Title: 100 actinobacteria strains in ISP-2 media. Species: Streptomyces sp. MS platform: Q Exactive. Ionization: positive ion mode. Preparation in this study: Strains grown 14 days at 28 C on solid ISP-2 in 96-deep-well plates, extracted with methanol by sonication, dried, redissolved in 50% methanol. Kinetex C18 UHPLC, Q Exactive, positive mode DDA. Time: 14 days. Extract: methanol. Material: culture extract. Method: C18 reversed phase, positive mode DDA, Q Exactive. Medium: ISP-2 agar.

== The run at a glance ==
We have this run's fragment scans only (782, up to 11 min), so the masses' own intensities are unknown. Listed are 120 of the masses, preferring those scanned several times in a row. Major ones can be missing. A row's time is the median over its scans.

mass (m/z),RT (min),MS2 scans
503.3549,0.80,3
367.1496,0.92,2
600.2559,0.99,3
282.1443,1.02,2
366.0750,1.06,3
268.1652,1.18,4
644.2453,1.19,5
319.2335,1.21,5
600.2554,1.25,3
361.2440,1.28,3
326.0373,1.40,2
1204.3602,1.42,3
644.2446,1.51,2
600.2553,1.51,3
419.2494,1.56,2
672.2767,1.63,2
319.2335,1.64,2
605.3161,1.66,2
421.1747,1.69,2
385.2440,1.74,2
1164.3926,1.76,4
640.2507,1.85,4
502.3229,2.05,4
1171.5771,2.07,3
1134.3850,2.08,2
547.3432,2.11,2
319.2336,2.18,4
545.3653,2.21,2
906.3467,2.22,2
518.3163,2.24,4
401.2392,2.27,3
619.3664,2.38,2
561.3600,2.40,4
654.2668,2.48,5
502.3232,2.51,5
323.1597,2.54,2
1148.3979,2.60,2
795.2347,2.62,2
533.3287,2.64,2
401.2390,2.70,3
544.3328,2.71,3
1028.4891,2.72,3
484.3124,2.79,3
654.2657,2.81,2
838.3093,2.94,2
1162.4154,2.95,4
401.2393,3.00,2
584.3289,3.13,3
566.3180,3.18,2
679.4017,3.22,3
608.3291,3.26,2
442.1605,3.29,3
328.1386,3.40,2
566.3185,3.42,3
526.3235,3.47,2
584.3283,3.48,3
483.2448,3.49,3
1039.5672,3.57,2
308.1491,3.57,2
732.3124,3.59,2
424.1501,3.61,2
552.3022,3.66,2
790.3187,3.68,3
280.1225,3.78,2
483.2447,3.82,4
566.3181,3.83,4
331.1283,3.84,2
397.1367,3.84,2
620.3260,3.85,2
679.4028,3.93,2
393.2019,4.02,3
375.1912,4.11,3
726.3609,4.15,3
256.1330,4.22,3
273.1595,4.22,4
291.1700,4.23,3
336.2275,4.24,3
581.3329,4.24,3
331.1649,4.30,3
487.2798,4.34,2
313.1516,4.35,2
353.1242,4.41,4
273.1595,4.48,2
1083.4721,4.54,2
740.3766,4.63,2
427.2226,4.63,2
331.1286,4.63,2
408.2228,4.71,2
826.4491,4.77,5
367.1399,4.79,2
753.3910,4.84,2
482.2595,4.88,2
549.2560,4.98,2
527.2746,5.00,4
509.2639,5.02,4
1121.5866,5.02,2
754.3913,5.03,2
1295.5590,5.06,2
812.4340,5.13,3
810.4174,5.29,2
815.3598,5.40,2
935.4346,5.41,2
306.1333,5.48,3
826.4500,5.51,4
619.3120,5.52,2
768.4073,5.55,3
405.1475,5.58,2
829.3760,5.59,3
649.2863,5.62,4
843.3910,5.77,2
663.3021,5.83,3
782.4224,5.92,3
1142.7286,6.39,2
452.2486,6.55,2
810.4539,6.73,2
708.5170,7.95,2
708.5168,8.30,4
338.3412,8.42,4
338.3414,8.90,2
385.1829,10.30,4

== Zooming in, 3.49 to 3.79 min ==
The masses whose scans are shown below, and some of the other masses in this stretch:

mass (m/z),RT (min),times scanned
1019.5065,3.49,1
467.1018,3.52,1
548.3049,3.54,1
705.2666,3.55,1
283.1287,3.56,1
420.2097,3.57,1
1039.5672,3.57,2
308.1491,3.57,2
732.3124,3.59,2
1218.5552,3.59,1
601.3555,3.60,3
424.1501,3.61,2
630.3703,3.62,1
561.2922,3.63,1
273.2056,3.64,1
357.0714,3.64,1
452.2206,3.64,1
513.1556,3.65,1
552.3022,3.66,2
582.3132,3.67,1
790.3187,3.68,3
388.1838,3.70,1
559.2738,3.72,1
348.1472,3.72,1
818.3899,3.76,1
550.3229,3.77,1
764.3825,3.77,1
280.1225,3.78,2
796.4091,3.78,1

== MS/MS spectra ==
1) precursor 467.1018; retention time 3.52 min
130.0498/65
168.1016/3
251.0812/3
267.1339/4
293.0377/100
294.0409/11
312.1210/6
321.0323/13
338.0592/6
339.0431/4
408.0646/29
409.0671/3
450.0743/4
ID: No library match. Formula candidates: C22H19N4O6S+, score 0.64. If right, neutral C22H18N4O6S, [M+H]+. Small ions: 130.0498 C5H8NO3+.

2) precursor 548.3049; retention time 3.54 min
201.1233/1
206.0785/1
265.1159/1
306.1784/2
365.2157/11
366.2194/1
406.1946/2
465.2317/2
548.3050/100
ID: Best ion formula, uncertain: C25H43N5NaO7+. Confidence 0.51.

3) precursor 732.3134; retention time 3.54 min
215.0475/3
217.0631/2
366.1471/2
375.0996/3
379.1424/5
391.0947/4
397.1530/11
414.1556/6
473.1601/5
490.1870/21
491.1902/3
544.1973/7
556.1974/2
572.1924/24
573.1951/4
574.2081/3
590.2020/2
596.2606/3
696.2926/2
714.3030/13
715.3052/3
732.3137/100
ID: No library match. Formula: undetermined. Losses from the precursor: H2O to 714.3030.

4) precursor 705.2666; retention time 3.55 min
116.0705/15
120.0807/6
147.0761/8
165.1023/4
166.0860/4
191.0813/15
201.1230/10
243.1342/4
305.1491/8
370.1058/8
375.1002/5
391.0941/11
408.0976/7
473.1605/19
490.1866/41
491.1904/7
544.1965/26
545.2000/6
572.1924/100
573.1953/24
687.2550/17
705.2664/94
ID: Formula only (level 4): C34H41FN2O13, [M+H]+.

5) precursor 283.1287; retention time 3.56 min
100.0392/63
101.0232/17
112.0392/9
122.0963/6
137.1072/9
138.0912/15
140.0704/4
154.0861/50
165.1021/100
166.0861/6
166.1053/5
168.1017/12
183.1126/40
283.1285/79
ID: The ion is C13H19N2O5+. Confidence 0.97.

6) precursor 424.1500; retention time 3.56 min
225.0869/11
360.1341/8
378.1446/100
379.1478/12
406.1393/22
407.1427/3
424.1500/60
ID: Likely formula C22H21N3O6 ([M+H]+, ion C22H22N3O6+). Confidence 0.71.

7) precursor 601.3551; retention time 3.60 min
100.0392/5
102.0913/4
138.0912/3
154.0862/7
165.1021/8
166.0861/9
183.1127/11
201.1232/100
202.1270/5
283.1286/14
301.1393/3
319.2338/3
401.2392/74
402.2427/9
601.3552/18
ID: Level 2: deferrioxamine E | C27H48N6O9 | [M+H]+ | O=C1CCC(=O)N(O)CCCCCNC(=O)CCC(=O)N(O)CCCCCNC(=O)CCC(=O)N(O)CCCCCN1

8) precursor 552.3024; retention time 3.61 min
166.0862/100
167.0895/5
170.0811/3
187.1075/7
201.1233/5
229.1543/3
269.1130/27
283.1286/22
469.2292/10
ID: Best ion formula, uncertain: C26H42N5O8+. This ion alone may not settle the call. Confidence 0.85.

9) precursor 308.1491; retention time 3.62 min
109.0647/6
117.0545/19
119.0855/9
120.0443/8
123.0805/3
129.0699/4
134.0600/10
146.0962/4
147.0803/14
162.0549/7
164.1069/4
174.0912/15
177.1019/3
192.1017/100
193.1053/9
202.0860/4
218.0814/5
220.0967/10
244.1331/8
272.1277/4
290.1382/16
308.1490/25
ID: Likely formula C16H21NO5 ([M+H]+, ion C16H22NO5+). Confidence 0.84.

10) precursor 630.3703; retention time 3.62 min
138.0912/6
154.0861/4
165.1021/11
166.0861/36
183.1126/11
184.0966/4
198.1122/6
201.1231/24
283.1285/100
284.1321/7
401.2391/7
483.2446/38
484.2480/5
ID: Level 4: C29H51N5O10 | [M+H]+.

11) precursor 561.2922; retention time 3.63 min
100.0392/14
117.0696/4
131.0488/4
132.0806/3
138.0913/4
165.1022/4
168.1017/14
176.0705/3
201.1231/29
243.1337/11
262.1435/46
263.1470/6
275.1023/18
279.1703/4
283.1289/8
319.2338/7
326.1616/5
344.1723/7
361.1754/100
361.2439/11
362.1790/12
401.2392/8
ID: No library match. Formula: undetermined. Small ions: 168.1017 C9H14NO2+, 100.0392 C4H6NO2+.

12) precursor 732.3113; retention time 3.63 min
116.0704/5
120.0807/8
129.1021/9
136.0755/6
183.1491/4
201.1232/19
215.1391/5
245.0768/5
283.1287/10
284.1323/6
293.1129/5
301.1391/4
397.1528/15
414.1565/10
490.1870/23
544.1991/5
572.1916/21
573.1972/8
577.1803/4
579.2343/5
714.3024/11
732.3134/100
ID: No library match. Formula candidates: C38H41F3N7O5+, score 0.75; C39H46N3O11+, score 0.23. If right, neutral C38H40F3N7O5, [M+H]+. Small ions: 136.0755 C8H10NO+, 129.1021 C6H13N2O+, 120.0807 C8H10N+, 116.0704 C5H10NO2+. Commonly read as 136.0755 (tyrosine immonium), 120.0807 (phenylalanine immonium), though other structures fit.

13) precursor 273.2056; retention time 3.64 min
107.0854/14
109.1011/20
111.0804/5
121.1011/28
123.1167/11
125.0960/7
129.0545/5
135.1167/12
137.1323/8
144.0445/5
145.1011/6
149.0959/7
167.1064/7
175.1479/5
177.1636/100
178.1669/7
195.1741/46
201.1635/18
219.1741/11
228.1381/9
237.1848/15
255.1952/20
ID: Likely formula C15H28O4 ([M+H]+, ion C15H29O4+). Confidence 0.97.

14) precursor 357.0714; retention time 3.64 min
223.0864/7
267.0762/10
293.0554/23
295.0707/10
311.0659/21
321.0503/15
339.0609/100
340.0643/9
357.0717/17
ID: Likely formula C17H12N2O7 ([M+H]+, ion C17H13N2O7+). Confidence 0.83.

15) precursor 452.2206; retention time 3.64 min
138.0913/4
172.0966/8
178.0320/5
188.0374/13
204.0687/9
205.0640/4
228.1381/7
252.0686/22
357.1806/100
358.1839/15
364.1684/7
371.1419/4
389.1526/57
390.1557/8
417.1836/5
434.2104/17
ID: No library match. Formula candidates: C22H34N3O5S+, score 0.76. If right, neutral C22H33N3O5S, [M+H]+. Losses from the precursor: H2O to 434.2104. Small ions: 172.0966 C8H14NO3+.

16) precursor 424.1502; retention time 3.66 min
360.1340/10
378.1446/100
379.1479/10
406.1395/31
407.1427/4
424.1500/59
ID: Likely formula C22H21N3O6 ([M+H]+, ion C22H22N3O6+). Confidence 0.71.

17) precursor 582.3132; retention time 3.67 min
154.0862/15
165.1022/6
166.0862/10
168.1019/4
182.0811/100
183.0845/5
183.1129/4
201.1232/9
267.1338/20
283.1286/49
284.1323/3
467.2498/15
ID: Best ion formula, uncertain: C27H44N5O9+. This ion alone may not settle the call. Confidence 0.79.

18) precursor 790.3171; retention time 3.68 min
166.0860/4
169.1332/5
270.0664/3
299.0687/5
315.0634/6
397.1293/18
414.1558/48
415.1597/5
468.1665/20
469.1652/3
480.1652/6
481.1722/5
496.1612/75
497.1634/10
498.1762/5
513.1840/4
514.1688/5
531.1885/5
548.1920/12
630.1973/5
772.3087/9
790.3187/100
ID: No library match. Formula: undetermined. Small ions: 169.1332 C9H17N2O+, 166.0860 C9H12NO2+.

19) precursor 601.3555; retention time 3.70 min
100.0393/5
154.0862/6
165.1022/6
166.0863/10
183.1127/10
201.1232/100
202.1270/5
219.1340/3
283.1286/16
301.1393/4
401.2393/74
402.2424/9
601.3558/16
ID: [M+H]+ of deferrioxamine E (C27H48N6O9); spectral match. O=C1CCC(=O)N(O)CCCCCNC(=O)CCC(=O)N(O)CCCCCNC(=O)CCC(=O)N(O)CCCCCN1

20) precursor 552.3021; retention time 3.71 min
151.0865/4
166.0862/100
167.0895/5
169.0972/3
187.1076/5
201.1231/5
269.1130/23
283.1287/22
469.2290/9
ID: Best ion formula, uncertain: C26H42N5O8+. This ion alone may not settle the call. Confidence 0.53.

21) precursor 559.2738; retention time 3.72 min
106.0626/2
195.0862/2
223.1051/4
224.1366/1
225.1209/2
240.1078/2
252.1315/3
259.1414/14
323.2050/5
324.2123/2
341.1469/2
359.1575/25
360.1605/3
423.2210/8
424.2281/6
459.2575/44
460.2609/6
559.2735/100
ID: Likely O=C(O)CCC(=O)NCCCCCN(O)C(=O)CCC(=O)NCCCCCN(O)C(=O)Cc1ccccc1 or a close isomer (C26H40N4O8, [M+Na]+). This ion alone may not settle the call. Confidence 0.76.

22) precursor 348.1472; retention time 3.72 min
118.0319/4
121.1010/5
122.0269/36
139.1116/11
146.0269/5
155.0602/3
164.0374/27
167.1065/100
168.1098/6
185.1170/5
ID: Likely formula C15H25NO6S ([M+H]+, ion C15H26NO6S+). Confidence 0.94.

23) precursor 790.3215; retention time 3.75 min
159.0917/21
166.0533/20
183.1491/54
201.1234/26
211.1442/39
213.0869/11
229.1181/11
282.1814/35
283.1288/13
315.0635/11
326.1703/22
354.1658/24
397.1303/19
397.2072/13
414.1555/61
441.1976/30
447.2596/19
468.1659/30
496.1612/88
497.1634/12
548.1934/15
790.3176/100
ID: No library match. Formula: undetermined. Small ions: 159.0917 C10H11N2+. Commonly read as 159.0917 (tryptophan immonium), though other structures fit.

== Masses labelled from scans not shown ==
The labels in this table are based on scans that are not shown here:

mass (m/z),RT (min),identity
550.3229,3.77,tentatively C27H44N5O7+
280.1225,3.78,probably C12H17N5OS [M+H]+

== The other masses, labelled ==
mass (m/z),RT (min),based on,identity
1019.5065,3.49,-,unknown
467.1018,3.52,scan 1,unknown
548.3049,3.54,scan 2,tentatively C25H43N5NaO7+
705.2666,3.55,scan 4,probably C34H41FN2O13 [M+H]+
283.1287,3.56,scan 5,C13H19N2O5+
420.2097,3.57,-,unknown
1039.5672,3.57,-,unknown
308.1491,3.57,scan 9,probably C16H21NO5 [M+H]+
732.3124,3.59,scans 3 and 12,unknown
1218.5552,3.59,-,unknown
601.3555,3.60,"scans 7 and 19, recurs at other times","putatively deferrioxamine E, C27H48N6O9 [M+H]+ (perhaps background, or a peak's tail)"
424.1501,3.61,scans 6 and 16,probably C22H21N3O6 [M+H]+
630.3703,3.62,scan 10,probably C29H51N5O10 [M+H]+
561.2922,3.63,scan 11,unknown
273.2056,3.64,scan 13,probably C15H28O4 [M+H]+
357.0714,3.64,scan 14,probably C17H12N2O7 [M+H]+
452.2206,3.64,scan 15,unknown
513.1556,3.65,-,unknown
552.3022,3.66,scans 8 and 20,tentatively C26H42N5O8+
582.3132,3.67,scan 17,tentatively C27H44N5O9+
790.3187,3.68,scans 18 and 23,unknown
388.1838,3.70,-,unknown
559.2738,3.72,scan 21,"likely O=C(O)CCC(=O)NCCCCCN(O)C(=O)CCC(=O)NCCCCCN(O)C(=O)Cc1ccccc1 or an isomer, C26H40N4O8 [M+Na]+"
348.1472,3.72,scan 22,probably C15H25NO6S [M+H]+
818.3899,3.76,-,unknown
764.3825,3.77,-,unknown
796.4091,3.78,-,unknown